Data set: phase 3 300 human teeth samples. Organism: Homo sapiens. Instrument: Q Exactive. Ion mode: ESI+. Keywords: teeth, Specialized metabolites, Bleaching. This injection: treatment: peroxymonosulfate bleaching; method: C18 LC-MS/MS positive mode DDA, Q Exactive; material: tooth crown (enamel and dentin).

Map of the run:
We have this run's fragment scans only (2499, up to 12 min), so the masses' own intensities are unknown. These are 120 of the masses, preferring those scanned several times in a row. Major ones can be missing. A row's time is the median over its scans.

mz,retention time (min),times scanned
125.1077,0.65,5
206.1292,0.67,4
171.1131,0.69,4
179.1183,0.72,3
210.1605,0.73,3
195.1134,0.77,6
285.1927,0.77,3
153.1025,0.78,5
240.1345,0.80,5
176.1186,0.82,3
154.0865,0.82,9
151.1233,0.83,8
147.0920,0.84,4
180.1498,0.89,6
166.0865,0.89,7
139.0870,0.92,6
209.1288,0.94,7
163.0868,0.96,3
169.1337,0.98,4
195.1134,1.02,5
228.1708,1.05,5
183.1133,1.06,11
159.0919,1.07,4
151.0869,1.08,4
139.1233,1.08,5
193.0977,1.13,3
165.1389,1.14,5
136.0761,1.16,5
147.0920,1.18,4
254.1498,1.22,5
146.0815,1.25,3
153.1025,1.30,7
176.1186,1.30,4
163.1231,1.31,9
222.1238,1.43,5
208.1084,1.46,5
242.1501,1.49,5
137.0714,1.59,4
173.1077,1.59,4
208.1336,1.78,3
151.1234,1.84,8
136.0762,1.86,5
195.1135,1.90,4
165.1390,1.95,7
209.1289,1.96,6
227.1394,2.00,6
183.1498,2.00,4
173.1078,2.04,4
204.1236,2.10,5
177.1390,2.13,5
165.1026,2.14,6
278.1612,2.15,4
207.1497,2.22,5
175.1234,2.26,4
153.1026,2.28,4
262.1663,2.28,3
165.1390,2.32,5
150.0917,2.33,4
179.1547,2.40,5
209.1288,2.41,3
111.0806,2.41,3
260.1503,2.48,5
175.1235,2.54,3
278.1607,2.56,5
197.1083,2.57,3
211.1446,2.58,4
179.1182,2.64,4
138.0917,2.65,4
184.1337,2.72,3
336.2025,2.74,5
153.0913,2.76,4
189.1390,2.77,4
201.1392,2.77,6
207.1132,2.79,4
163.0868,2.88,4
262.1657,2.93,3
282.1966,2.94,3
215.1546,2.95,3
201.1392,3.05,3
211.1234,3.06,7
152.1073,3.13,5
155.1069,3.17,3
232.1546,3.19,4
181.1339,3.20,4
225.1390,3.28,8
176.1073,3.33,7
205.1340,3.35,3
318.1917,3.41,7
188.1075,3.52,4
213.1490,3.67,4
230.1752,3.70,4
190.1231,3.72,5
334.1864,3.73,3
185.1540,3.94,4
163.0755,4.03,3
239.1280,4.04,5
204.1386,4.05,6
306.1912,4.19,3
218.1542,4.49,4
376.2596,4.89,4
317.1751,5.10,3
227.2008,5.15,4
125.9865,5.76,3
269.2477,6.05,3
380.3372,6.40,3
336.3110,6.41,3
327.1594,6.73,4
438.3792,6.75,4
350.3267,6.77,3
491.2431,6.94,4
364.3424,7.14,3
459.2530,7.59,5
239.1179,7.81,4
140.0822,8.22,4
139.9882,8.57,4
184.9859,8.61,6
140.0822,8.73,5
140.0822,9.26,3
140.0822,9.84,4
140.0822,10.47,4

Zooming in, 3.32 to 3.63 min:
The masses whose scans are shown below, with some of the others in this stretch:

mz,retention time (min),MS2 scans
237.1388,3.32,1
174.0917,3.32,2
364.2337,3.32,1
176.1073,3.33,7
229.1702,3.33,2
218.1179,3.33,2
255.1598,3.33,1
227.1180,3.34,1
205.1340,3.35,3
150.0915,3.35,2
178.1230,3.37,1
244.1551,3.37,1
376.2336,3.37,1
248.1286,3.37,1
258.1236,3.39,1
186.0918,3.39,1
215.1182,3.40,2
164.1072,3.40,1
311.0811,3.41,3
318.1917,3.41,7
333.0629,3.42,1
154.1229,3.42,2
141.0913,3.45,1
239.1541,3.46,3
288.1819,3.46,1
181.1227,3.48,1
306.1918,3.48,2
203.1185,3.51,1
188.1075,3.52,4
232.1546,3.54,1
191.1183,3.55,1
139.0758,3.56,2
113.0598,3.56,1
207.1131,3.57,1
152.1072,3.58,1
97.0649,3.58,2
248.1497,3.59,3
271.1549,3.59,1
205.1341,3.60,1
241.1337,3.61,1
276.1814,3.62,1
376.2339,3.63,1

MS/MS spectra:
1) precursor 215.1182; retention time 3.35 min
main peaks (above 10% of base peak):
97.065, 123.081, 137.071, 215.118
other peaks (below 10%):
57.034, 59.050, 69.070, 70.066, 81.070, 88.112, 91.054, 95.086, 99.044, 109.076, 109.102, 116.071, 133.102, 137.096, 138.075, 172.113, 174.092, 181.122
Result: Composition C13H15N2O+; not identified further.
Fragment ions:
- 57.034 = C3H5O+
- 69.070 = C5H9+
- 70.066 = C4H8N+
- 91.054 = C7H7+
- 95.086 = C7H11+
- 97.065 = C6H9O+
- 109.076 = C6H9N2+
- 123.081 = C8H11O+ loss of C5H4N2
- 133.102 = C10H13+ loss of C3H2N2O
- 137.071 = C7H9N2O+ loss of C6H6
- 174.092 = C11H12NO+ loss of C2H3N
- 215.118 = C13H15N2O+ (precursor)

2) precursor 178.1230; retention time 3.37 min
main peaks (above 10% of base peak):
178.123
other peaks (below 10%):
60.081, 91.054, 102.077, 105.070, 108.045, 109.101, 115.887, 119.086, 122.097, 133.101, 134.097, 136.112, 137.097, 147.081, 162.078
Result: Composition C11H16NO+; not identified further.
Fragment ions:
- 60.081 = C3H10N+
- 91.054 = C7H7+ loss of C4H9NO
- 105.070 = C8H9+ loss of C3H7NO
- 108.045 = C6H6NO+ loss of C5H10
- 109.101 = C8H13+ loss of C3H3NO
- 119.086 = C9H11+ loss of C2H5NO
- 122.097 = C8H12N+ loss of C3H4O
- 133.101 = C10H13+ loss of CH3NO
- 134.097 = C9H12N+ loss of C2H4O
- 136.112 = C9H14N+ loss of C2H2O
- 137.097 = C9H13O+ loss of C2H3N
- 147.081 = C10H11O+ loss of CH5N
- 178.123 = C11H16NO+ (precursor)

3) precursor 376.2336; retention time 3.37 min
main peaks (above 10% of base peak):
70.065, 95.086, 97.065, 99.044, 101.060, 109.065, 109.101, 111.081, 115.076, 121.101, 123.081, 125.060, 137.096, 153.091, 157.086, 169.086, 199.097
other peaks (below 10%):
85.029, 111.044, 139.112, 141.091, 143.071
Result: Composition C18H34NO7+; not identified further.
Fragment ions:
- 85.029 = C4H5O2+
- 95.086 = C7H11+
- 97.065 = C6H9O+
- 99.044 = C5H7O2+
- 101.060 = C5H9O2+
- 109.065 = C7H9O+
- 109.101 = C8H13+
- 111.044 = C6H7O2+
- 111.081 = C7H11O+
- 115.076 = C6H11O2+
- 121.101 = C9H13+
- 123.081 = C8H11O+
- 125.060 = C7H9O2+
- 137.096 = C9H13O+
- 139.112 = C9H15O+
- 141.091 = C8H13O2+
- 143.071 = C7H11O3+
- 153.091 = C9H13O2+
- 157.086 = C8H13O3+
- 169.086 = C9H13O3+
- 199.097 = C10H15O4+

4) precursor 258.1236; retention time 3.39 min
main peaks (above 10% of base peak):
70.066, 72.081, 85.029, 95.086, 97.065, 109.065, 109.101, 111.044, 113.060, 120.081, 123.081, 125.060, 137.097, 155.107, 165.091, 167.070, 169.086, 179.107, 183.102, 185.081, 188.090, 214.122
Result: Composition C14H16N3O2+; not identified further. This scan alone may not settle the call.
Fragment ions:
- 70.066 = C4H8N+
- 72.081 = C4H10N+
- 85.029 = C4H5O2+
- 95.086 = C7H11+
- 97.065 = C6H9O+
- 109.065 = C7H9O+
- 109.101 = C8H13+
- 111.044 = C6H7O2+
- 113.060 = C6H9O2+
- 120.081 = C8H10N+
- 123.081 = C8H11O+
- 125.060 = C7H9O2+
- 137.097 = C9H13O+
- 165.091 = C10H13O2+ loss of C4H3N3
- 169.086 = C7H11N3O2+•

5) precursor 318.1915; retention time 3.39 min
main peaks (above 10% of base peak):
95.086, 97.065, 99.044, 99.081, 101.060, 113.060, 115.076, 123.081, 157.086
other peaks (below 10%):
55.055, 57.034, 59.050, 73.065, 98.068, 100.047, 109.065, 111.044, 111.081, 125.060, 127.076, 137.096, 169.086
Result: Likely formula C15H24O6 ([M+NH4]+, ion C15H28NO6+).
Ranked candidates for C15H24O6 [M+NH4]+:
- 11% CC=COC1C(C2COC(C)(C)O2)OC2OC(C)(C)OC21
- 89% other
Fragment ions:
- 55.055 = C4H7+
- 57.034 = C3H5O+
- 59.050 = C3H7O+
- 73.065 = C4H9O+
- 95.086 = C7H11+
- 97.065 = C6H9O+
- 99.044 = C5H7O2+
- 99.081 = C6H11O+
- 101.060 = C5H9O2+
- 109.065 = C7H9O+
- 111.044 = C6H7O2+
- 111.081 = C7H11O+
- 113.060 = C6H9O2+
- 115.076 = C6H11O2+
- 123.081 = C8H11O+
- 125.060 = C7H9O2+
- 127.076 = C7H11O2+
- 137.096 = C9H13O+
- 157.086 = C8H13O3+
- 169.086 = C9H13O3+

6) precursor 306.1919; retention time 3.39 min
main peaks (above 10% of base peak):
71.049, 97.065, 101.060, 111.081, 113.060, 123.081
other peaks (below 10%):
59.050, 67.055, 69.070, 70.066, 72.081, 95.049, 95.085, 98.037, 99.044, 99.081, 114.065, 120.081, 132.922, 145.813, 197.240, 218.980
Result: Likely formula C14H24O6 ([M+NH4]+, ion C14H28NO6+).
Fragment ions:
- 59.050 = C3H7O+
- 67.055 = C5H7+
- 69.070 = C5H9+
- 71.049 = C4H7O+
- 95.049 = C6H7O+
- 95.085 = C7H11+
- 97.065 = C6H9O+
- 99.044 = C5H7O2+
- 99.081 = C6H11O+
- 101.060 = C5H9O2+
- 111.081 = C7H11O+
- 113.060 = C6H9O2+
- 123.081 = C8H11O+

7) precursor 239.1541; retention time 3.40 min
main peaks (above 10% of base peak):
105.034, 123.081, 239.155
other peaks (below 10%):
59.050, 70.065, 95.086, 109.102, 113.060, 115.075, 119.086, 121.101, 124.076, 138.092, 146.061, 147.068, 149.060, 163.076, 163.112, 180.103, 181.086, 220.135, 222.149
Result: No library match. Formula: undetermined. Low-mass fragments fit 109.102 C8H13+, 70.065 C4H8N+, 59.050 C3H7O+. Possible markers: 70.065 (proline immonium).

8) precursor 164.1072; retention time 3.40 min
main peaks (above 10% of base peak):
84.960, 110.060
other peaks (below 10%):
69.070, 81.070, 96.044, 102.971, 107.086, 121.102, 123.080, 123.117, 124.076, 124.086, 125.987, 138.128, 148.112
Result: Composition C10H14NO+; not identified further. This scan alone may not settle the call. Some main peaks are unassigned, so the spectrum may be mixed.

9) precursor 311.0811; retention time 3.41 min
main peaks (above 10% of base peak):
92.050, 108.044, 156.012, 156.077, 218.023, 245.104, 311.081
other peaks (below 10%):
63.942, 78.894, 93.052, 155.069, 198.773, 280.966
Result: Putatively Sulfadimethoxine (C12H14N4O4S, [M+H]+): c1cc(S(=O)(=O)Nc2cc(OC)nc(OC)n2)ccc1N Alternative with the same formula: Sulfadoxine (COc1ncnc(NS(=O)(=O)c2ccc(N)cc2)c1OC). Class: Benzenoids > Benzene and substituted derivatives.
Fragment ions:
- 92.050 = C6H6N+
- 108.044 = C6H6NO+
- 156.012 = C6H6NO2S+
- 156.077 = C6H10N3O2+
- 218.023 = C6H8N3O4S+ loss of C6H7N
- 245.104 = C12H13N4O2+ loss of H2O2S
- 311.081 = C12H15N4O4S+ (precursor)

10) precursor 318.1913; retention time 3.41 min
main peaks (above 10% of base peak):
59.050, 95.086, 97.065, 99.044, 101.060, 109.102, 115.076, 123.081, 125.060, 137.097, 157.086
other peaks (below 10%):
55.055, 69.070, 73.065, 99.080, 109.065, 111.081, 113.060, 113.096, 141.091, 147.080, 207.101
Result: Composition C15H28NO6+; not identified further.
Fragment ions:
- 55.055 = C4H7+
- 59.050 = C3H7O+
- 69.070 = C5H9+
- 73.065 = C4H9O+
- 95.086 = C7H11+
- 97.065 = C6H9O+
- 99.044 = C5H7O2+
- 99.080 = C6H11O+
- 101.060 = C5H9O2+
- 109.065 = C7H9O+
- 109.102 = C8H13+
- 111.081 = C7H11O+
- 113.060 = C6H9O2+
- 113.096 = C7H13O+
- 115.076 = C6H11O2+
- 123.081 = C8H11O+
- 125.060 = C7H9O2+
- 137.097 = C9H13O+
- 141.091 = C8H13O2+
- 147.080 = C10H11O+
- 157.086 = C8H13O3+
- 207.101 = C12H15O3+

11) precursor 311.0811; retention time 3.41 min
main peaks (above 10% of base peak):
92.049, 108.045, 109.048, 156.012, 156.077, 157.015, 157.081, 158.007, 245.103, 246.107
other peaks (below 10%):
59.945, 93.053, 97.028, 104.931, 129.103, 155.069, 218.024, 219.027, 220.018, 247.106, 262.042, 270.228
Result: [M+H]+ of C12H14N4O4S, probably Sulfadimethoxine, COc1cc(NS(=O)(=O)c2ccc(N)cc2)nc(OC)n1. Likely class: Benzene and substituted derivatives.
Ranked candidates for C12H14N4O4S [M+H]+:
- 76% Sulfadimethoxine, COc1cc(NS(=O)(=O)c2ccc(N)cc2)nc(OC)n1
- 9% sulphamoprine, COc1cc(OC)nc(NS(=O)(=O)c2ccc(N)cc2)n1
- 5% Sulfadoxine, COc1ncnc(NS(=O)(=O)c2ccc(N)cc2)c1OC
- 10% other
Fragment ions:
- 92.049 = C6H6N+ from *c1ccc(N)cc1
- 97.028 = C5H5O2+
- 108.045 = C6H6NO+
- 156.012 = C6H6NO2S+ from *S(=O)(=O)c1ccc(N)cc1
- 156.077 = C6H10N3O2+ from *Nc1cc(OC)nc(OC)n1
- 218.024 = C6H8N3O4S+ from *S(=O)(=O)Nc1cc(OC)nc(OC)n1
- 220.018 = C9H6N3O2S+ loss of C3H9NO2
- 245.103 = C12H13N4O2+ loss of H2O2S

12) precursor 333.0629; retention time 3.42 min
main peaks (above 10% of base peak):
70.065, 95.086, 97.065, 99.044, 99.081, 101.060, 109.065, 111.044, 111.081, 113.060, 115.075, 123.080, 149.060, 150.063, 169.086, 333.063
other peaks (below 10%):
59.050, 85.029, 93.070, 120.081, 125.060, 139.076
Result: Comes out with scan 9, and the two masses fit one molecule, C12H14N4O4S, as [M+H]+ there and [M+Na]+ here. Tentatively Sulfadimethoxine, COc1cc(NS(=O)(=O)c2ccc(N)cc2)nc(OC)n1 (C12H14N4O4S, [M+Na]+). This ion alone may not settle the call.
Fragment ions:
- 59.050 = C3H7O+
- 70.065 = C4H8N+
- 85.029 = C4H5O2+
- 93.070 = C7H9+
- 95.086 = C7H11+
- 97.065 = C6H9O+
- 99.044 = C5H7O2+
- 99.081 = C6H11O+
- 101.060 = C5H9O2+
- 109.065 = C7H9O+
- 111.044 = C6H7O2+
- 111.081 = C7H11O+
- 113.060 = C6H9O2+
- 115.075 = C6H11O2+
- 120.081 = C8H10N+
- 123.080 = C8H11O+
- 125.060 = C7H9O2+
- 139.076 = C8H11O2+
- 149.060 = C9H9O2+
- 150.063 = C5H9N3NaO+
- 169.086 = C9H13O3+
- 333.063 = C12H14N4NaO4S+ (precursor)

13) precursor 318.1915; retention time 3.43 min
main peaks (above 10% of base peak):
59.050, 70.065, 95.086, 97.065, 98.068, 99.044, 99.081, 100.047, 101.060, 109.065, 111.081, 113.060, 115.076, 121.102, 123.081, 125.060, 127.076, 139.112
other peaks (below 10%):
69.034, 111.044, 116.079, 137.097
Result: Composition C15H28NO6+; not identified further.
Fragment ions:
- 59.050 = C3H7O+
- 69.034 = C4H5O+
- 95.086 = C7H11+
- 97.065 = C6H9O+
- 99.044 = C5H7O2+
- 99.081 = C6H11O+
- 101.060 = C5H9O2+
- 109.065 = C7H9O+
- 111.044 = C6H7O2+
- 111.081 = C7H11O+
- 113.060 = C6H9O2+
- 115.076 = C6H11O2+
- 121.102 = C9H13+
- 123.081 = C8H11O+
- 125.060 = C7H9O2+
- 127.076 = C7H11O2+
- 137.097 = C9H13O+
- 139.112 = C9H15O+

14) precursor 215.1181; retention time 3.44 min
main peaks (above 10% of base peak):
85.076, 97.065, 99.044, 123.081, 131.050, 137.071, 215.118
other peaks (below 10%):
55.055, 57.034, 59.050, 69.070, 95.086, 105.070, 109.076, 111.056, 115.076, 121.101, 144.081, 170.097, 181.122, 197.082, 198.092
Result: Composition C13H15N2O+; not identified further.
Fragment ions:
- 55.055 = C4H7+
- 57.034 = C3H5O+
- 59.050 = C3H7O+
- 69.070 = C5H9+
- 85.076 = C4H9N2+
- 95.086 = C7H11+
- 97.065 = C6H9O+
- 105.070 = C8H9+
- 109.076 = C6H9N2+
- 111.056 = C5H7N2O+
- 121.101 = C9H13+ loss of C4H2N2O
- 123.081 = C8H11O+ loss of C5H4N2
- 131.050 = C9H7O+ loss of C4H8N2
- 137.071 = C7H9N2O+ loss of C6H6
- 144.081 = C10H10N+ loss of C3H5NO
- 198.092 = C13H12NO+ loss of NH3
- 215.118 = C13H15N2O+ (precursor)

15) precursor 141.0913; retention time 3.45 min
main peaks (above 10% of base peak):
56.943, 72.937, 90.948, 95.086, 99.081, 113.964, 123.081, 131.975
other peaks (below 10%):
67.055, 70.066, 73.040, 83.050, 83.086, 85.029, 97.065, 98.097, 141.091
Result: Likely formula C8H12O2 ([M+H]+, ion C8H13O2+). Some main peaks are unassigned, so the spectrum may be mixed.

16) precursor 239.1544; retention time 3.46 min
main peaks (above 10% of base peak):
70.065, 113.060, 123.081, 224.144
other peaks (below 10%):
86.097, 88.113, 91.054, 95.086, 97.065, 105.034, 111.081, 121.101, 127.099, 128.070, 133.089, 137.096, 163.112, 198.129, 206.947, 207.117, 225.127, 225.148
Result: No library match. Formula candidates: C16H19N2+ 0.51. If right, neutral C16H18N2, [M+H]+. Under C16H19N2+: assigned ions: 198.129 C14H16N+, 121.101 C9H13+, 91.054 C7H7+, 86.097 C5H12N+, 70.065 C4H8N+.

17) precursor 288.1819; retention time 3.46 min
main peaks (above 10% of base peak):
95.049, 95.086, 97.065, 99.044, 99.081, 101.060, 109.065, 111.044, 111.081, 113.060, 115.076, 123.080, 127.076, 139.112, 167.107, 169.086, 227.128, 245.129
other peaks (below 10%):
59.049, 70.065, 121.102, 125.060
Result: Likely formula C14H22O5 ([M+NH4]+, ion C14H26NO5+).
Fragment ions:
- 59.049 = C3H7O+
- 95.049 = C6H7O+
- 95.086 = C7H11+
- 97.065 = C6H9O+
- 99.044 = C5H7O2+
- 99.081 = C6H11O+
- 101.060 = C5H9O2+
- 109.065 = C7H9O+
- 111.044 = C6H7O2+
- 111.081 = C7H11O+
- 113.060 = C6H9O2+
- 115.076 = C6H11O2+
- 121.102 = C9H13+
- 123.080 = C8H11O+
- 125.060 = C7H9O2+
- 127.076 = C7H11O2+
- 139.112 = C9H15O+
- 167.107 = C10H15O2+
- 169.086 = C9H13O3+
- 227.128 = C12H19O4+ loss of C2H7NO

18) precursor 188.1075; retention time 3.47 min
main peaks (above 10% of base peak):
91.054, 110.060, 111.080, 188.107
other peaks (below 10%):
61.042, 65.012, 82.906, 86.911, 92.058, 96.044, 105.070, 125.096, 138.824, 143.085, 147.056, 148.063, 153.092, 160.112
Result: Composition C12H14NO+; not identified further.
Fragment ions:
- 91.054 = C7H7+ loss of C5H7NO
- 96.044 = C5H6NO+ loss of C7H8
- 105.070 = C8H9+ loss of C4H5NO
- 110.060 = C6H8NO+ loss of C6H6
- 111.080 = C7H11O+ loss of C5H3N
- 143.085 = C11H11+ loss of CH3NO
- 160.112 = C11H14N+ loss of CO
- 188.107 = C12H14NO+ (precursor)

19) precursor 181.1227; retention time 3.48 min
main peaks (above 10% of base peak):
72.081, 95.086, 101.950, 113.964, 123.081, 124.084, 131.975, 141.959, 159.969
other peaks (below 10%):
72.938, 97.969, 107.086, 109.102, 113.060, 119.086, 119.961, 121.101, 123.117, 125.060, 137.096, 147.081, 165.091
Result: Composition C11H17O2+; not identified further. This scan alone may not settle the call. Some main peaks are unassigned, so the spectrum may be mixed.

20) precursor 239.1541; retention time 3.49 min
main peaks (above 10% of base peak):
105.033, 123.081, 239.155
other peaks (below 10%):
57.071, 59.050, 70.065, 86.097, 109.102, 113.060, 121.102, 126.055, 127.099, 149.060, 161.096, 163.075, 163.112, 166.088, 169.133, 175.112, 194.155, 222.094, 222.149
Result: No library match. Formula: undetermined. Low-mass fragments fit 121.102 C9H13+, 86.097 C5H12N+, 70.065 C4H8N+, 59.050 C3H7O+, 57.071 C4H9+. Possible markers: 86.097 (leucine or isoleucine immonium), 70.065 (proline immonium).

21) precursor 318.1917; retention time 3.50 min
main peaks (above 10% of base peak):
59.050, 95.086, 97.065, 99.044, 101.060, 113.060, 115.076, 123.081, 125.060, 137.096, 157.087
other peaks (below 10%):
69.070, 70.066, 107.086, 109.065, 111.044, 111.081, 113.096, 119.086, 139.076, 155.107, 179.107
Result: Likely formula C15H24O6 ([M+NH4]+, ion C15H28NO6+).
Ranked candidates for C15H24O6 [M+NH4]+:
- 11% CC=COC1C(C2COC(C)(C)O2)OC2OC(C)(C)OC21
- 89% other
Fragment ions:
- 59.050 = C3H7O+
- 69.070 = C5H9+
- 95.086 = C7H11+
- 97.065 = C6H9O+
- 99.044 = C5H7O2+
- 101.060 = C5H9O2+
- 107.086 = C8H11+
- 109.065 = C7H9O+
- 111.044 = C6H7O2+
- 111.081 = C7H11O+
- 113.060 = C6H9O2+
- 113.096 = C7H13O+
- 115.076 = C6H11O2+
- 119.086 = C9H11+
- 123.081 = C8H11O+
- 125.060 = C7H9O2+
- 137.096 = C9H13O+
- 139.076 = C8H11O2+
- 155.107 = C9H15O2+
- 157.087 = C8H13O3+

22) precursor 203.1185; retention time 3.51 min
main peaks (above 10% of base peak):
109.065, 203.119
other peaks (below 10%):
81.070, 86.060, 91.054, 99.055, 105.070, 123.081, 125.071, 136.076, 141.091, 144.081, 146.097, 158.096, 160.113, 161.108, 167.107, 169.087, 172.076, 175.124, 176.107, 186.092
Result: Composition C12H15N2O+; not identified further.
Fragment ions:
- 81.070 = C6H9+
- 86.060 = C4H8NO+
- 91.054 = C7H7+
- 99.055 = C4H7N2O+
- 105.070 = C8H9+ loss of C4H6N2O
- 109.065 = C7H9O+ loss of C5H6N2
- 123.081 = C8H11O+ loss of C4H4N2
- 125.071 = C6H9N2O+ loss of C6H6
- 136.076 = C8H10NO+ loss of C4H5N
- 144.081 = C10H10N+ loss of C2H5NO
- 146.097 = C10H12N+ loss of C2H3NO
- 158.096 = C11H12N+ loss of CH3NO
- 160.113 = C11H14N+ loss of HNCO
- 161.108 = C10H13N2+ loss of C2H2O
- 172.076 = C11H10NO+ loss of CH5N
- 175.124 = C11H15N2+ loss of CO
- 176.107 = C11H14NO+ loss of HCN
- 186.092 = C12H12NO+ loss of NH3
- 203.119 = C12H15N2O+ (precursor)

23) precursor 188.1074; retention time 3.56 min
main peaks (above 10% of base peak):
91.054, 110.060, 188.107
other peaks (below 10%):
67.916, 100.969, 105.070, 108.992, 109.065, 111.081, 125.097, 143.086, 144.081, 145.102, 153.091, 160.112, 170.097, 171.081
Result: Composition C12H14NO+; not identified further.
Fragment ions:
- 91.054 = C7H7+ loss of C5H7NO
- 105.070 = C8H9+ loss of C4H5NO
- 109.065 = C7H9O+ loss of C5H5N
- 110.060 = C6H8NO+ loss of C6H6
- 111.081 = C7H11O+ loss of C5H3N
- 143.086 = C11H11+ loss of CH3NO
- 144.081 = C10H10N+ loss of C2H4O
- 145.102 = C11H13+ loss of HNCO
- 160.112 = C11H14N+ loss of CO
- 170.097 = C12H12N+ loss of H2O
- 171.081 = C12H11O+ loss of NH3
- 188.107 = C12H14NO+ (precursor)

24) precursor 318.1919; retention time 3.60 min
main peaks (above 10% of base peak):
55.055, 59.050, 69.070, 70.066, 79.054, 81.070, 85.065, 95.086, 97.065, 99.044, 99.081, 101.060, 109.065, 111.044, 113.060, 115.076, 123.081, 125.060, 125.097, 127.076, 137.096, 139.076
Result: Likely formula C15H24O6 ([M+NH4]+, ion C15H28NO6+).
Ranked candidates for C15H24O6 [M+NH4]+:
- 11% CC=COC1C(C2COC(C)(C)O2)OC2OC(C)(C)OC21
- 89% other
Fragment ions:
- 55.055 = C4H7+
- 59.050 = C3H7O+
- 69.070 = C5H9+
- 79.054 = C6H7+
- 81.070 = C6H9+
- 85.065 = C5H9O+
- 95.086 = C7H11+
- 97.065 = C6H9O+
- 99.044 = C5H7O2+
- 99.081 = C6H11O+
- 101.060 = C5H9O2+
- 109.065 = C7H9O+
- 111.044 = C6H7O2+
- 113.060 = C6H9O2+
- 115.076 = C6H11O2+
- 123.081 = C8H11O+
- 125.060 = C7H9O2+
- 125.097 = C8H13O+
- 127.076 = C7H11O2+
- 137.096 = C9H13O+
- 139.076 = C8H11O2+

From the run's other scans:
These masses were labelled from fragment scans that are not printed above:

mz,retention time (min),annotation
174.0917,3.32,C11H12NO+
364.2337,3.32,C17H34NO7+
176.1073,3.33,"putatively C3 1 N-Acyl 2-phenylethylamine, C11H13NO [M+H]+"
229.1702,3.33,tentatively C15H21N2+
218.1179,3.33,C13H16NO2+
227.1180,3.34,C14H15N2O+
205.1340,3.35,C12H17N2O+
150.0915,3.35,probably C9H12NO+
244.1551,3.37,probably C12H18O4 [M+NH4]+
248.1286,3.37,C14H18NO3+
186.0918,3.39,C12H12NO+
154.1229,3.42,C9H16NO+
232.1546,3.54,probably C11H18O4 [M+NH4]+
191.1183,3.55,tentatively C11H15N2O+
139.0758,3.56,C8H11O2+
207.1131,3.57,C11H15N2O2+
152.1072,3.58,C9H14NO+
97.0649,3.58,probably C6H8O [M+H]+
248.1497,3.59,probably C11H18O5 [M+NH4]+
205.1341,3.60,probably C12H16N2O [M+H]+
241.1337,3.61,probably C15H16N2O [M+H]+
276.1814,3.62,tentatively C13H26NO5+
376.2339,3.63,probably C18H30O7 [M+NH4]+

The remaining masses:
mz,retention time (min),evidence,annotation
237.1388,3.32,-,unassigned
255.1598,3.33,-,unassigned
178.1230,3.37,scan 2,C11H16NO+
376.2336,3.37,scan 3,C18H34NO7+
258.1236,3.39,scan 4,probably C14H16N3O2+
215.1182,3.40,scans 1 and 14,C13H15N2O+
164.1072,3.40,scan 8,probably C10H14NO+ (the spectrum may be mixed)
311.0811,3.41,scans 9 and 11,"putatively Sulfadimethoxine or an isomer, C12H14N4O4S [M+H]+, often an added standard"
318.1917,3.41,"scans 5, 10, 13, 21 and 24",probably C15H24O6 [M+NH4]+
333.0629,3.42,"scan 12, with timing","probably [M+Na]+ of the molecule that gives 311.0811 (putatively Sulfadimethoxine or an isomer), often an added standard"
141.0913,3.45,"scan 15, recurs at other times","probably C8H12O2 [M+H]+ (the spectrum may be mixed) (perhaps background, or a peak's tail)"
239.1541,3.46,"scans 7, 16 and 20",unassigned
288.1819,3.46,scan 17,probably C14H22O5 [M+NH4]+
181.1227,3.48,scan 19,probably C11H17O2+ (the spectrum may be mixed)
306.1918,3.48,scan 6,probably C14H24O6 [M+NH4]+
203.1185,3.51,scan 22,C12H15N2O+
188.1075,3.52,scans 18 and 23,C12H14NO+
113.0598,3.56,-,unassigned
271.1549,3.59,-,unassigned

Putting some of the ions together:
- At 3.41 min, 2 masses probably come from one molecule, putatively Sulfadimethoxine or an isomer (C12H14N4O4S), often an added standard: 311.0811 [M+H]+ and 333.0629 [M+Na]+.